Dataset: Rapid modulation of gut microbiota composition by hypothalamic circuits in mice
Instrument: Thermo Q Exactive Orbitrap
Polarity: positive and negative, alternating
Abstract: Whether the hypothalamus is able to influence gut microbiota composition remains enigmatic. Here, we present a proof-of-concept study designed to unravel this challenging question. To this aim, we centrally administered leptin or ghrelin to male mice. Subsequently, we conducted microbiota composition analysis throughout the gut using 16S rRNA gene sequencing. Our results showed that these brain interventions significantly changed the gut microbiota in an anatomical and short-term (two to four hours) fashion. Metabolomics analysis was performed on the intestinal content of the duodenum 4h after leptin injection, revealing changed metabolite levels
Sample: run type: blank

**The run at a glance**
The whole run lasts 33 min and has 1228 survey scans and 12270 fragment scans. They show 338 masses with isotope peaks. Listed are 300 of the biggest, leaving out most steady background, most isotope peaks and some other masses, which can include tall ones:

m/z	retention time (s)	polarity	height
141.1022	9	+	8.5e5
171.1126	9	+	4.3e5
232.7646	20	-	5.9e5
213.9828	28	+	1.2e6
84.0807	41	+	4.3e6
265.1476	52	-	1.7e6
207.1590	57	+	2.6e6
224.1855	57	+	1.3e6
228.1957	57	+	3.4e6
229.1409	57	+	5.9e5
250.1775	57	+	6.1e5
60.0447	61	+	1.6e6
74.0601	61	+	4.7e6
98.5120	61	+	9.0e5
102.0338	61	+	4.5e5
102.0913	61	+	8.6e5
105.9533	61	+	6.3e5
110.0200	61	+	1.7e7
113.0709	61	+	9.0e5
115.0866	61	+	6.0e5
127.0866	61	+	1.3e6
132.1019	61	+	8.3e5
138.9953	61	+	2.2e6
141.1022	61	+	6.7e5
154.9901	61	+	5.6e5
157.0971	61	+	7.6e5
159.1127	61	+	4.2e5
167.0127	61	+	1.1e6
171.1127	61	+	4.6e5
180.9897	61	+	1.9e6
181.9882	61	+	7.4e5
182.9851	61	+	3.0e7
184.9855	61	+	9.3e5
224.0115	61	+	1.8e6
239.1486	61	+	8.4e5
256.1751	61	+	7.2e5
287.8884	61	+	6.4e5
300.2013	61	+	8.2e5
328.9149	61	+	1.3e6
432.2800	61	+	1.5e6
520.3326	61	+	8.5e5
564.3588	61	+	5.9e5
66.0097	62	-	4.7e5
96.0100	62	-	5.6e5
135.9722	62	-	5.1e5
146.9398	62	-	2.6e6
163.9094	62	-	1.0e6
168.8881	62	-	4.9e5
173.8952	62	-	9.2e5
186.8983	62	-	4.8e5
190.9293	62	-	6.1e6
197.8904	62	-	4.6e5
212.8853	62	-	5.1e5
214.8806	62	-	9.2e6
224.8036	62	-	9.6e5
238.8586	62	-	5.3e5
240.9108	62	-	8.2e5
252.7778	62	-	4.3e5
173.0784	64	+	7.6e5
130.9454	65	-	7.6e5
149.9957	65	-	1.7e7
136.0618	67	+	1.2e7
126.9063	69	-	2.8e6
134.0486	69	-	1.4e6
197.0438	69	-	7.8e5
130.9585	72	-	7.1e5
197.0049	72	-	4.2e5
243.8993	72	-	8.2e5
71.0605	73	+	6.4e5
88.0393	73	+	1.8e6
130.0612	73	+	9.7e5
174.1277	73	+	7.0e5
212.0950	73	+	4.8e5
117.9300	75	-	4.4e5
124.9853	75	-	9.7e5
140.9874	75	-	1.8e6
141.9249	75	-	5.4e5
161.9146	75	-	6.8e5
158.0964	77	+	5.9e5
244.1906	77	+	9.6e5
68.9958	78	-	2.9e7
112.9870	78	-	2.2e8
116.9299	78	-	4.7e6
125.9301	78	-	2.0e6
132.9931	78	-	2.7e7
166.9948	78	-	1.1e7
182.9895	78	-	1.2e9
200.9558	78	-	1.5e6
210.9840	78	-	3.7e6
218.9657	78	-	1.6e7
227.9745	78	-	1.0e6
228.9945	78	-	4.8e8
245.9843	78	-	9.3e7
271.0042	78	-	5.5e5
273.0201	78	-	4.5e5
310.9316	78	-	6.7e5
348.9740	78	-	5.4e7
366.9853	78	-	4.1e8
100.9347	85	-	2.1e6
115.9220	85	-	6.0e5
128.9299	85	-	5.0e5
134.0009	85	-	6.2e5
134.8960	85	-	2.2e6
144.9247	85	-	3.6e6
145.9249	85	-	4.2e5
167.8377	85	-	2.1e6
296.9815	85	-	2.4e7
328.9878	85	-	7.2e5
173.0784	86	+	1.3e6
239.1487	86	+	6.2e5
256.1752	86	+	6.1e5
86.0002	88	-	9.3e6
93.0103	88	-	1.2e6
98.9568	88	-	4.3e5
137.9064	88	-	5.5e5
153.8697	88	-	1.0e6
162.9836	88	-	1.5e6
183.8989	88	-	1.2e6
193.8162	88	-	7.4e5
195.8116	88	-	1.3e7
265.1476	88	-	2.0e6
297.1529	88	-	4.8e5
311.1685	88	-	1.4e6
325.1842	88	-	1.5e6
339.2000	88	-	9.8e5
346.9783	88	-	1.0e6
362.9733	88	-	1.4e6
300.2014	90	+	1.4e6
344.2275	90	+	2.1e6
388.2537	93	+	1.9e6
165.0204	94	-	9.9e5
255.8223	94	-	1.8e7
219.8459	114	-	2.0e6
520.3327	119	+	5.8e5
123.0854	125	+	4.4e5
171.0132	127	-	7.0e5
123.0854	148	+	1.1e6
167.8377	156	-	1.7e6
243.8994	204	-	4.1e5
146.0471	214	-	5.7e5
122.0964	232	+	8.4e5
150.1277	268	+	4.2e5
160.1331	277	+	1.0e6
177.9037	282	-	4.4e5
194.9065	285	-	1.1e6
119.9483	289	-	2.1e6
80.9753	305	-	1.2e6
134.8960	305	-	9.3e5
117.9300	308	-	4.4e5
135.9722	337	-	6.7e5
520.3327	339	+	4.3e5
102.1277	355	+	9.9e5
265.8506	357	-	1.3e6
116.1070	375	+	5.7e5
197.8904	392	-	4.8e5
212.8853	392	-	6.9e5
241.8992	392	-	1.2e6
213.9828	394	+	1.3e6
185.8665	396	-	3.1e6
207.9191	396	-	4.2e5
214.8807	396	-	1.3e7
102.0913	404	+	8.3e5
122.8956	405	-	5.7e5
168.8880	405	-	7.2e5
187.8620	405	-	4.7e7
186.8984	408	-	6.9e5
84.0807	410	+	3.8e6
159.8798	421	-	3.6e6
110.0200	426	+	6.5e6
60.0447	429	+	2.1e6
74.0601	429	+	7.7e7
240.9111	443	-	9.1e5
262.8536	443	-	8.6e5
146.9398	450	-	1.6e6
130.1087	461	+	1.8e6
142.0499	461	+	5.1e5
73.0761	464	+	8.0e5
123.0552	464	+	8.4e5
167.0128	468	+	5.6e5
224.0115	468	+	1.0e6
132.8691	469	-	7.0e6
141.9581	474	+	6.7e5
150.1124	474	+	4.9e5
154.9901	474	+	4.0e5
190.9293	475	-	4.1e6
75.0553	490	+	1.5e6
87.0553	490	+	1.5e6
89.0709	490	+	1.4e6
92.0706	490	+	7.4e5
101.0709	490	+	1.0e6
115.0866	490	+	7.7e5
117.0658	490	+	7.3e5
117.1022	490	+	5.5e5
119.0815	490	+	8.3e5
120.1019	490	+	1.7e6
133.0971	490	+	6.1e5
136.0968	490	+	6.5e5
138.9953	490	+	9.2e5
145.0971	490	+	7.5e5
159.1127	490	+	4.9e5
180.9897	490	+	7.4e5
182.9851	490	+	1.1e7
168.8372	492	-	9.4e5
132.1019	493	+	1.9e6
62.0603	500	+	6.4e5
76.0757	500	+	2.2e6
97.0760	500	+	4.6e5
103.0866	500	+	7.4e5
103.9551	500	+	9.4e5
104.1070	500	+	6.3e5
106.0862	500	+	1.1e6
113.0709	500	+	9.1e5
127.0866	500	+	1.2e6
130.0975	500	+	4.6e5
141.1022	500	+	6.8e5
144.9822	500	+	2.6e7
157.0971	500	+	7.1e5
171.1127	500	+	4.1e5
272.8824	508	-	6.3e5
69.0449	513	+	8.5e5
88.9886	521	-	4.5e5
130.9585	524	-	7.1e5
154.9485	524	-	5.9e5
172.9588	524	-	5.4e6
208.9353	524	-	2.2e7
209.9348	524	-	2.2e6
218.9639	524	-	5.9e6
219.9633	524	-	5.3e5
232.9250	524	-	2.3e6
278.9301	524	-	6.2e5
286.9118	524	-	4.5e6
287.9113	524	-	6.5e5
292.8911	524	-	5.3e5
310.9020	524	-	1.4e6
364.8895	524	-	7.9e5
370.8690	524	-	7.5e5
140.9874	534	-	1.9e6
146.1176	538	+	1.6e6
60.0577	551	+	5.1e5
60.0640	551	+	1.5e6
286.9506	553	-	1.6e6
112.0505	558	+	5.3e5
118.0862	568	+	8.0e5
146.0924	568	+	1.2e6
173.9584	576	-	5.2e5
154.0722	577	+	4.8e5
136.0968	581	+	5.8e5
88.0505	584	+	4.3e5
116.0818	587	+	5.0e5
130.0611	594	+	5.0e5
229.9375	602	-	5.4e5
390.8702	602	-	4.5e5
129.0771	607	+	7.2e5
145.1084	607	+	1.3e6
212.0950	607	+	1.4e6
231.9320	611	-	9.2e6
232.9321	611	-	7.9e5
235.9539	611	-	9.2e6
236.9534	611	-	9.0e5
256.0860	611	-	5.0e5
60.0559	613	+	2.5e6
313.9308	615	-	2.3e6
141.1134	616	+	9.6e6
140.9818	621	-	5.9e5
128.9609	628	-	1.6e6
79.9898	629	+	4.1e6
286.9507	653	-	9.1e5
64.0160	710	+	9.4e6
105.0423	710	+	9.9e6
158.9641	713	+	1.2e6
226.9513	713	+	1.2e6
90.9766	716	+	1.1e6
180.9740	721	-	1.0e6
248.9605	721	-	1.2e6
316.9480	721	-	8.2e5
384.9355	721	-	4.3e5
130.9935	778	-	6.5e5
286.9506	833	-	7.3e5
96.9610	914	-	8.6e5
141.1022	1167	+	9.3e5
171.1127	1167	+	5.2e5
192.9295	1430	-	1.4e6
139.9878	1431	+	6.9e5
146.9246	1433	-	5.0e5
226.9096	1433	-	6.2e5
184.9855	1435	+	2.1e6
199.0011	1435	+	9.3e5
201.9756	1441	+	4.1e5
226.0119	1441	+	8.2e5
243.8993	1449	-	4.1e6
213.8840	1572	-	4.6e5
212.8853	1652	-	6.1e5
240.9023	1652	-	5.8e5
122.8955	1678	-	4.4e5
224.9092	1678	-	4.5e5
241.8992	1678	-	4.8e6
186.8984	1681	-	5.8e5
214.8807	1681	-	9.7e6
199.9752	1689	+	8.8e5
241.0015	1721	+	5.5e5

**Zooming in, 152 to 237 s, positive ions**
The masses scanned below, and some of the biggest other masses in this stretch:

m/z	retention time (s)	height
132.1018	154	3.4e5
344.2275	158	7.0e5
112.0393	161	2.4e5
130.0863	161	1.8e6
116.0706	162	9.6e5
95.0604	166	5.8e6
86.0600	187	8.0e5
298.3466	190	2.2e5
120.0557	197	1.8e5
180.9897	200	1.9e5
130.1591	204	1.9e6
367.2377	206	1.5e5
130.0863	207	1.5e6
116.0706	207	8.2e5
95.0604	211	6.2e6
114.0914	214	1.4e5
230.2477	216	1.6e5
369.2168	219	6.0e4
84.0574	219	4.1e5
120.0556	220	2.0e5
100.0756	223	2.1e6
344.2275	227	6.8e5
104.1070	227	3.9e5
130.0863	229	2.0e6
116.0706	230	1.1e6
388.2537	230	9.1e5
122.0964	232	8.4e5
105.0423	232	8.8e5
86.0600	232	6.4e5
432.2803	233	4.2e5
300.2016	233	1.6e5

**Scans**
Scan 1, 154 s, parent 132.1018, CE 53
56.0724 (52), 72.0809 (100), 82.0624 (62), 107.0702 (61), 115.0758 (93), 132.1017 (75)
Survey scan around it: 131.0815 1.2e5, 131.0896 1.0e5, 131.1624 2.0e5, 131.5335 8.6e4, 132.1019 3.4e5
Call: The ion is C6H14NO2+. Confidence 0.99.
Peak formulas, by exact mass:
m/z 132.1017 C6H14NO2+ (precursor)
m/z 115.0758 C6H11O2+ (loss of NH3)
m/z 72.0809 C4H10N+ (loss of C2H4O2)

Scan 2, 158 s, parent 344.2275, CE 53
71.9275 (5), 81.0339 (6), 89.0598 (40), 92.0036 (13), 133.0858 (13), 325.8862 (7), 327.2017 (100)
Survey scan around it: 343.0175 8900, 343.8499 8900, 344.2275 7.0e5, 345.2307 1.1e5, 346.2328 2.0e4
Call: Best structure, with high confidence: heptaethylene glycol, OCCOCCOCCOCCOCCOCCOCCO (C14H30O8, [M+NH4]+). Confidence 0.94.
Chance of each structure for C14H30O8 [M+NH4]+:
heptaethylene glycol, OCCOCCOCCOCCOCCOCCOCCO (0.94)
not listed (0.06)
Peak formulas, by exact mass:
m/z 327.2017 C14H31O8+ (loss of NH3)
m/z 133.0858 C6H13O3+ (piece *CCOCCOCCO)
m/z 89.0598 C4H9O2+ (piece *CCOCCO)
m/z 81.0339 C5H5O+

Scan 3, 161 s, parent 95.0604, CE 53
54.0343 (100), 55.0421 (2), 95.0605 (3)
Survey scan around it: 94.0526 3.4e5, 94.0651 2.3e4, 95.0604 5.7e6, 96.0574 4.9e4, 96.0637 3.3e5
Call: The ion is C5H7N2+. Confidence 1.00.
Peak formulas, by exact mass:
m/z 95.0605 C5H7N2+ (precursor)
m/z 54.0343 C3H4N+ (loss of C2H3N)

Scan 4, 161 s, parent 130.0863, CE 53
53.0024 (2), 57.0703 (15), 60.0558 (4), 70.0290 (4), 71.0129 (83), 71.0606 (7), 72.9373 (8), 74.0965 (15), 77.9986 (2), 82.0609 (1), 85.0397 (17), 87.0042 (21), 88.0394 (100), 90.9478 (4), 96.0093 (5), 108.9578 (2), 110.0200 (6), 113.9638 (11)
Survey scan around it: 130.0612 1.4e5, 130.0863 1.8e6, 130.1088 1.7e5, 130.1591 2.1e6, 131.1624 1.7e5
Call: Ion C6H12NO2+, likely [M+H]+ of C6H11NO2; structure open. Confidence 0.92.
Chance of each structure for C6H11NO2 [M+H]+:
CC(C)NC(=O)C=CO (in silico) (0.09)
3-propoxyprop-2-enamide, CCCOC=CC(N)=O (0.03)
3-hydroxy-N-propylprop-2-enamide, CCCNC(=O)C=CO (0.03)
not listed (0.85)
Peak formulas, by exact mass:
m/z 88.0394 C3H6NO2+ (loss of C3H6)
m/z 74.0965 C4H12N+ (loss of C2O2)
m/z 71.0129 C3H3O2+ (loss of C3H9N)
m/z 70.0290 C3H4NO+ (loss of C3H8O)
m/z 57.0703 C4H9+ (loss of C2H3NO2)

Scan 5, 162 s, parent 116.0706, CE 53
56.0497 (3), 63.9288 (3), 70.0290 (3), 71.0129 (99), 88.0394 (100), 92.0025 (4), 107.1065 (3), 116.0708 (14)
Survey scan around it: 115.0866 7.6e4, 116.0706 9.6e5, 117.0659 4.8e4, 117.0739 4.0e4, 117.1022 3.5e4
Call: Ion C5H10NO2+, likely [M+H]+ of C5H9NO2; structure open. Confidence 0.93.
Peak formulas, by exact mass:
m/z 116.0708 C5H10NO2+ (precursor)
m/z 88.0394 C3H6NO2+ (loss of C2H4)
m/z 71.0129 C3H3O2+ (loss of C2H7N)

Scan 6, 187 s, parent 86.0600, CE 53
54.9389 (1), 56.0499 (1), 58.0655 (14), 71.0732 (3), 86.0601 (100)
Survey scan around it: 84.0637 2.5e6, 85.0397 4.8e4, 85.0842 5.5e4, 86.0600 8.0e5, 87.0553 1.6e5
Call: The ion is C4H8NO+. Confidence 0.99.
Chance of each structure for C4H7NO [M+H]+:
1,3-dimethylaziridin-2-one, CC1C(=O)N1C (0.18)
3-ethylaziridin-2-one, CCC1NC1=O (0.06)
2-methyl-2H-oxet-3-amine, CC1OC=C1N (0.05)
not listed (0.71)
Peak formulas, by exact mass:
m/z 86.0601 C4H8NO+ (precursor)
m/z 58.0655 C3H8N+ (loss of CO)
m/z 56.0499 C3H6N+ (loss of CH2O)

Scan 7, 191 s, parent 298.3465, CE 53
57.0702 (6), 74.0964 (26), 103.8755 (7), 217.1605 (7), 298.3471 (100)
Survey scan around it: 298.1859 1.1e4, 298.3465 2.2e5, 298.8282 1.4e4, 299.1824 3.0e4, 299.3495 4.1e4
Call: The ion is C20H44N+. Confidence 1.00. Likely class: Organonitrogen compounds.
Peak formulas, by exact mass:
m/z 298.3471 C20H44N+ (precursor)
m/z 74.0964 C4H12N+
m/z 57.0702 C4H9+

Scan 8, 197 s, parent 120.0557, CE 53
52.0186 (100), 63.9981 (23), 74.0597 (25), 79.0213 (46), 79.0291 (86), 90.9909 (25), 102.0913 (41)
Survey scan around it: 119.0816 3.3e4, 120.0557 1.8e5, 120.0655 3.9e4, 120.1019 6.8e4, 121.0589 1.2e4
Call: The ion is C6H6N3+. Confidence 0.98.
Peak formulas, by exact mass:
m/z 79.0291 C4H3N2+ (loss of C2H3N)
m/z 52.0186 C3H2N+ (loss of C3H4N2)

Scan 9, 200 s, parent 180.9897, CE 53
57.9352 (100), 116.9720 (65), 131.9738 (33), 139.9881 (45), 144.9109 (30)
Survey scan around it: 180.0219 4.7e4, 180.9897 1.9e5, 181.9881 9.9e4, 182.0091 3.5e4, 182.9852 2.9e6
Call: Likely inorganic or metal-containing ion. Confidence 0.65.

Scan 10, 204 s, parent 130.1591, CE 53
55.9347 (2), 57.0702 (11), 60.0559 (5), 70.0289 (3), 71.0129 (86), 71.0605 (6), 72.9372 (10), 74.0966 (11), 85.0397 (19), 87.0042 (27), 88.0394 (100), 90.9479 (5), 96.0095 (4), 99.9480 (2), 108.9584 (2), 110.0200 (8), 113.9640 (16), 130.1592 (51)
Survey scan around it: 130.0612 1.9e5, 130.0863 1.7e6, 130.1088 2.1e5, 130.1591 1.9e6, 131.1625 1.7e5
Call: The ion is C8H20N+. Much of the strong signal is not assigned to this ion. The spectrum may be mixed.

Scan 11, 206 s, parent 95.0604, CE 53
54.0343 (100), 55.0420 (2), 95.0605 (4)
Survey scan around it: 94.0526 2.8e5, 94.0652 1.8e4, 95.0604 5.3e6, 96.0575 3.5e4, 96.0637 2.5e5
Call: The ion is C5H7N2+. Confidence 1.00.
Peak formulas, by exact mass:
m/z 95.0605 C5H7N2+ (precursor)
m/z 54.0343 C3H4N+ (loss of C2H3N)

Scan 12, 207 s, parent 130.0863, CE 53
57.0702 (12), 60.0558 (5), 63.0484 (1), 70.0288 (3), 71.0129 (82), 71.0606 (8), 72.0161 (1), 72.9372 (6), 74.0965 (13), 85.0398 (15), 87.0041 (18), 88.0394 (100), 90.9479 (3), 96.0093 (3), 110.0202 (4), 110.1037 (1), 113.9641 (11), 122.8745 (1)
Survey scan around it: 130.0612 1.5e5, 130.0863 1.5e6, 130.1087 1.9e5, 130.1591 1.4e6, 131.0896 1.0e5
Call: Ion formula probably C6H12NO2+. The call may need more than this one scan. Confidence 0.84. The spectrum may be mixed.
Peak formulas, by exact mass:
m/z 88.0394 C3H6NO2+ (loss of C3H6)
m/z 74.0965 C4H12N+ (loss of C2O2)
m/z 71.0129 C3H3O2+ (loss of C3H9N)
m/z 57.0702 C4H9+ (loss of C2H3NO2)

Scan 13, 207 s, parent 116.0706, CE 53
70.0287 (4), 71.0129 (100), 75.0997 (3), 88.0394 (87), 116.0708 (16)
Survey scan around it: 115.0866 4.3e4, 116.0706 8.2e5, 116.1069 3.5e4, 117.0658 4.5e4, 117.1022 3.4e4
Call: Ion C5H10NO2+, likely [M+H]+ of C5H9NO2; structure open. Confidence 0.94.
Peak formulas, by exact mass:
m/z 116.0708 C5H10NO2+ (precursor)
m/z 88.0394 C3H6NO2+ (loss of C2H4)
m/z 71.0129 C3H3O2+ (loss of C2H7N)

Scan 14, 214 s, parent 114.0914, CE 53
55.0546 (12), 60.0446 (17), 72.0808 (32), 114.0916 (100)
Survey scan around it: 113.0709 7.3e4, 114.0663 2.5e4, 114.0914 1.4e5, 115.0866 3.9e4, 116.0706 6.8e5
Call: The ion is C6H12NO+. Confidence 0.99.
Chance of each structure for C6H11NO [M+H]+:
N-acetylpyrrolidine, CC(=O)N1CCCC1 (0.09)
1-(2,3-dimethylaziridin-1-yl)ethanone, CC(=O)N1C(C)C1C (0.05)
N-but-3-en-2-ylacetamide, C=CC(C)NC(C)=O (0.04)
not listed (0.82)
Peak formulas, by exact mass:
m/z 114.0916 C6H12NO+ (precursor)
m/z 72.0808 C4H10N+ (loss of C2H2O)
m/z 60.0446 C2H6NO+ (loss of C4H6)
m/z 55.0546 C4H7+ (loss of C2H5NO)

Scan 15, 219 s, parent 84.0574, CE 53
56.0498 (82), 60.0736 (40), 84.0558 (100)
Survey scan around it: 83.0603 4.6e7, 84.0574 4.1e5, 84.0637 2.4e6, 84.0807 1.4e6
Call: Ion formula probably C3H6N3+. The spectrum may be mixed.

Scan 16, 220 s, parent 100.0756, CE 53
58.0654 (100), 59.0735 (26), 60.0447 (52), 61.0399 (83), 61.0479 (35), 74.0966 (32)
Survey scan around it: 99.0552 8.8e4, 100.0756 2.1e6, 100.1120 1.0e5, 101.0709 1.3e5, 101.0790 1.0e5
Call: The ion is C5H10NO+. Confidence 0.99.
Peak formulas, by exact mass:
m/z 60.0447 C2H6NO+ (loss of C3H4)
m/z 58.0654 C3H8N+ (loss of C2H2O)

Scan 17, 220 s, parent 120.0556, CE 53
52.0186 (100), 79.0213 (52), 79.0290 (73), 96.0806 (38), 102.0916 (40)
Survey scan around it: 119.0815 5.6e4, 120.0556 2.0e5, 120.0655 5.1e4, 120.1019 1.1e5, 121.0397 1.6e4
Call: The ion is C6H6N3+. Confidence 0.98.
Peak formulas, by exact mass:
m/z 79.0290 C4H3N2+ (loss of C2H3N)
m/z 52.0186 C3H2N+ (loss of C3H4N2)

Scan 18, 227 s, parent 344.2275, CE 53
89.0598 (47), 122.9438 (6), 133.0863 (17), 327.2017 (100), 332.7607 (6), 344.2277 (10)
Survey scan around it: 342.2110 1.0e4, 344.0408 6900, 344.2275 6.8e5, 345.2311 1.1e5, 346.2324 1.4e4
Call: [M+NH4]+ of C14H30O8; a weak lead is heptaethylene glycol, OCCOCCOCCOCCOCCOCCOCCO or something close to it. Confidence 0.66.
Chance of each structure for C14H30O8 [M+NH4]+:
heptaethylene glycol, OCCOCCOCCOCCOCCOCCOCCO (0.32)
not listed (0.68)
Peak formulas, by exact mass:
m/z 344.2277 C14H34NO8+ (precursor)
m/z 327.2017 C14H31O8+ (loss of NH3)
m/z 133.0863 C6H13O3+
m/z 89.0598 C4H9O2+

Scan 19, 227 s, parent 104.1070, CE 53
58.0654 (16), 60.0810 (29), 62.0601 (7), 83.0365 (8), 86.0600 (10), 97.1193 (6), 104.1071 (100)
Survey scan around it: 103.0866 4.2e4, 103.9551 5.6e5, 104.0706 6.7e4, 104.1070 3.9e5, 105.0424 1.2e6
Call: [M]+ of C5H14NO; a weak lead is Choline, C[N+](C)(C)CCO or something close to it. Confidence 0.58. Likely class: Organonitrogen compounds. The spectrum may be mixed.
Chance of each structure for C5H14NO [M]+:
Choline, C[N+](C)(C)CCO (0.44)
not listed (0.56)
Peak formulas, by exact mass:
m/z 104.1071 C5H14NO+ (precursor)
m/z 62.0601 C2H8NO+ (loss of C3H6)
m/z 60.0810 C3H10N+ (loss of C2H4O)
m/z 58.0654 C3H8N+ (loss of C2H6O)

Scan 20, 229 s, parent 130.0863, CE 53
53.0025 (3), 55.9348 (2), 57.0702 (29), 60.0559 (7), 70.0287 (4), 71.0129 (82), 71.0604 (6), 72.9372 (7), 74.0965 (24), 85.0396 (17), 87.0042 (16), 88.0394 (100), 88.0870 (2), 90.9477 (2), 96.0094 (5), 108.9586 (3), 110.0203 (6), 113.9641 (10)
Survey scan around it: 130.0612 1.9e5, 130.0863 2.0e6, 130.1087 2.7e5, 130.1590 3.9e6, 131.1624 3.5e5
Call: Ion C6H12NO2+, likely [M+H]+ of C6H11NO2; structure open. Confidence 0.92.
Chance of each structure for C6H11NO2 [M+H]+:
CC(C)NC(=O)C=CO (in silico) (0.09)
3-propoxyprop-2-enamide, CCCOC=CC(N)=O (0.03)
3-hydroxy-N-propylprop-2-enamide, CCCNC(=O)C=CO (0.03)
not listed (0.85)
Peak formulas, by exact mass:
m/z 88.0394 C3H6NO2+ (loss of C3H6)
m/z 74.0965 C4H12N+ (loss of C2O2)
m/z 71.0129 C3H3O2+ (loss of C3H9N)
m/z 70.0287 C3H4NO+ (loss of C3H8O)
m/z 57.0702 C4H9+ (loss of C2H3NO2)

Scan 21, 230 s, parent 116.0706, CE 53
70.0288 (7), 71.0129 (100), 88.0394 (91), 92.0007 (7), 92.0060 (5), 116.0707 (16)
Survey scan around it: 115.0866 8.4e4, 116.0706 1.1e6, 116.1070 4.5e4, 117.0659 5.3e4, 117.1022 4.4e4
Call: Ion C5H10NO2+, likely [M+H]+ of C5H9NO2; structure open. Confidence 0.90.
Chance of each structure for C5H9NO2 [M+H]+:
3-ethoxyprop-2-enamide, CCOC=CC(N)=O (0.10)
not listed (0.90)
Peak formulas, by exact mass:
m/z 116.0707 C5H10NO2+ (precursor)
m/z 88.0394 C3H6NO2+ (loss of C2H4)
m/z 71.0129 C3H3O2+ (loss of C2H7N)
m/z 70.0288 C3H4NO+ (loss of C2H6O)

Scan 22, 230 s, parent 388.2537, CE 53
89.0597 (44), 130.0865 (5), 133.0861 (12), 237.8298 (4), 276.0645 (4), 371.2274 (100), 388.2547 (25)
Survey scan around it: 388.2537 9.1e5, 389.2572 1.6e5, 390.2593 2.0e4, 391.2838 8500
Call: [M+NH4]+ of C16H34O9; best candidate, uncertain: Octaethylene glycol, OCCOCCOCCOCCOCCOCCOCCOCCO. Confidence 0.54.
Chance of each structure for C16H34O9 [M+NH4]+:
Octaethylene glycol, OCCOCCOCCOCCOCCOCCOCCOCCO (0.54)
not listed (0.46)
Peak formulas, by exact mass:
m/z 388.2547 C16H38NO9+ (precursor)
m/z 371.2274 C16H35O9+ (loss of NH3)
m/z 133.0861 C6H13O3+
m/z 89.0597 C4H9O2+

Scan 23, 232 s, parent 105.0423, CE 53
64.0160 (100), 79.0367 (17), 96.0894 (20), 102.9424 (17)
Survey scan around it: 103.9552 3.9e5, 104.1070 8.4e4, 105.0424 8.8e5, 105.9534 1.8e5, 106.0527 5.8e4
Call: The ion is C4H6N2Na+. Another ion of the same compound would help confirm this. Confidence 0.98.
Peak formulas, by exact mass:
m/z 64.0160 C2H3NNa+ (loss of C2H3N)

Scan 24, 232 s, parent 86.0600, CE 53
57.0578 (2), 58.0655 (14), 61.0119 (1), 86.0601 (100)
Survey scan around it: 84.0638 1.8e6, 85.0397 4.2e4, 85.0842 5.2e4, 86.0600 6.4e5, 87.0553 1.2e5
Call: The ion is C4H8NO+. Confidence 0.98.
Chance of each structure:
1,3-dimethylaziridin-2-one, CC1C(=O)N1C as [M+H]+ (0.09)
3-ethylaziridin-2-one, CCC1NC1=O as [M+H]+ (0.05)
1,1-dimethylaziridin-1-ium-2-one, C[N+]1(C)CC1=O as [M]+ (0.04)
not listed (0.82)
Peak formulas, by exact mass:
m/z 86.0601 C4H8NO+ (precursor)
m/z 58.0655 C3H8N+ (loss of CO)

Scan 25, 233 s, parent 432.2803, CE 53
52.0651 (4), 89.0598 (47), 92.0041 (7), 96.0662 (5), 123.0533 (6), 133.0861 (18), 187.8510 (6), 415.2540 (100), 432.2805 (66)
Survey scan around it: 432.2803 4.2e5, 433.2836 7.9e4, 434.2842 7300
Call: [M+NH4]+ of C18H38O10: Nonaethylene glycol, OCCOCCOCCOCCOCCOCCOCCOCCOCCO, or an isomer much like it. Confidence 0.92. Likely class: Organooxygen compounds.
Chance of each structure for C18H38O10 [M+NH4]+:
Nonaethylene glycol, OCCOCCOCCOCCOCCOCCOCCOCCOCCO (0.37)
not listed (0.63)
Peak formulas, by exact mass:
m/z 432.2805 C18H42NO10+ (precursor)
m/z 415.2540 C18H39O10+ (loss of NH3)
m/z 133.0861 C6H13O3+
m/z 89.0598 C4H9O2+

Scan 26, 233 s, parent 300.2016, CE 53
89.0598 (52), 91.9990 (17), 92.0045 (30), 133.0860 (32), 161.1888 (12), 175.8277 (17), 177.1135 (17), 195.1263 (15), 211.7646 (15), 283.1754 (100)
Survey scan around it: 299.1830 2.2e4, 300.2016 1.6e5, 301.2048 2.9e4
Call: [M+NH4]+ of C12H26O7; probably Hexaethylene glycol, OCCOCCOCCOCCOCCOCCO or a near isomer. Confidence 0.71.
Chance of each structure for C12H26O7 [M+NH4]+:
Hexaethylene glycol, OCCOCCOCCOCCOCCOCCO (0.35)
not listed (0.65)
Peak formulas, by exact mass:
m/z 283.1754 C12H27O7+ (loss of NH3)
m/z 195.1263 C11H17NO2+•
m/z 133.0860 C6H13O3+
m/z 89.0598 C4H9O2+

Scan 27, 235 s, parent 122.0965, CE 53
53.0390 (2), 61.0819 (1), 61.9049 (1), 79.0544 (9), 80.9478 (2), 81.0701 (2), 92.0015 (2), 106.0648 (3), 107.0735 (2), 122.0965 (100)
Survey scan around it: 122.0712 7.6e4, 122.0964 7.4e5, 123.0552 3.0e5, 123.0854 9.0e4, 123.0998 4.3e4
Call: Ion C8H12N+, likely [M+H]+ of C8H11N; structure open. Confidence 0.95. Likely class: Pyridines and derivatives.
Chance of each structure for C8H11N [M+H]+:
2,4,6-Trimethylpyridine, Cc1cc(C)nc(C)c1 (0.36)
2,3,6-trimethylpyridine, Cc1ccc(C)c(C)n1 (0.06)
not listed (0.58)
Peak formulas, by exact mass:
m/z 122.0965 C8H12N+ (precursor)
m/z 107.0735 C7H9N+•
m/z 106.0648 C7H8N+ (loss of CH4)
m/z 81.0701 C6H9+ (loss of C2H3N)
m/z 79.0544 C6H7+ (loss of C2H5N)
m/z 53.0390 C4H5+ (loss of C4H7N)

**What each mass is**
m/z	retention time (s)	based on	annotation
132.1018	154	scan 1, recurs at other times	C6H14NO2+ (perhaps background, or a peak's tail)
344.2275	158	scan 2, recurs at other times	heptaethylene glycol, C14H30O8 [M+NH4]+, usually a lab contaminant (perhaps background, or a peak's tail)
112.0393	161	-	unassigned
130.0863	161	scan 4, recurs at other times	probably C6H11NO2 [M+H]+ (perhaps background, or a peak's tail)
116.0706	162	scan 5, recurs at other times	probably C5H9NO2 [M+H]+ (perhaps background, or a peak's tail)
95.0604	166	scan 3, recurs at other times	C5H7N2+ (perhaps background, or a peak's tail)
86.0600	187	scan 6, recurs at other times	C4H8NO+ (perhaps background, or a peak's tail)
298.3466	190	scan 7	C20H44N+
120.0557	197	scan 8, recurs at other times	C6H6N3+ (perhaps background, or a peak's tail)
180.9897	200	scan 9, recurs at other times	probably an inorganic or metal-containing ion (perhaps background, or a peak's tail)
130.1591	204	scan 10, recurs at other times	probably C8H20N+ (the spectrum may be mixed) (perhaps background, or a peak's tail)
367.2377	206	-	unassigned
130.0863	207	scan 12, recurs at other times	tentatively C6H12NO2+ (the spectrum may be mixed) (perhaps background, or a peak's tail)
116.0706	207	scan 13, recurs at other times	probably C5H9NO2 [M+H]+ (perhaps background, or a peak's tail)
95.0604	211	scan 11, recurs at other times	C5H7N2+ (perhaps background, or a peak's tail)
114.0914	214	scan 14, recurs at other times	C6H12NO+ (perhaps background, or a peak's tail)
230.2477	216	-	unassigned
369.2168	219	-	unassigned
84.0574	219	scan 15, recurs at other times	tentatively C3H6N3+ (the spectrum may be mixed) (perhaps background, or a peak's tail)
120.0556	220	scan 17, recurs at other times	C6H6N3+ (perhaps background, or a peak's tail)
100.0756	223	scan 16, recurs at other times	C5H10NO+ (perhaps background, or a peak's tail)
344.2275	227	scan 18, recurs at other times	tentatively heptaethylene glycol or an isomer, C14H30O8 [M+NH4]+, usually a lab contaminant (perhaps background, or a peak's tail)
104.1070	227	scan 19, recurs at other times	tentatively Choline or an isomer, C5H14NO [M]+ (the spectrum may be mixed) (perhaps background, or a peak's tail)
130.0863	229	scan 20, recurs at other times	probably C6H11NO2 [M+H]+ (perhaps background, or a peak's tail)
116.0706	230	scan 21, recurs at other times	probably C5H9NO2 [M+H]+ (perhaps background, or a peak's tail)
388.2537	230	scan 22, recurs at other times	tentatively Octaethylene glycol, C16H34O9 [M+NH4]+, usually a lab contaminant (perhaps background, or a peak's tail)
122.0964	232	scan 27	probably C8H11N [M+H]+
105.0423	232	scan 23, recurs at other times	probably C4H6N2Na+ (perhaps background, or a peak's tail)
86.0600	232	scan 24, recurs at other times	C4H8NO+ (perhaps background, or a peak's tail)
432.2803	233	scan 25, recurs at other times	Nonaethylene glycol or an isomer, C18H38O10 [M+NH4]+, usually a lab contaminant (perhaps background, or a peak's tail)
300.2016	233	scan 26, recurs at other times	likely Hexaethylene glycol or an isomer, C12H26O7 [M+NH4]+, usually a lab contaminant (perhaps background, or a peak's tail)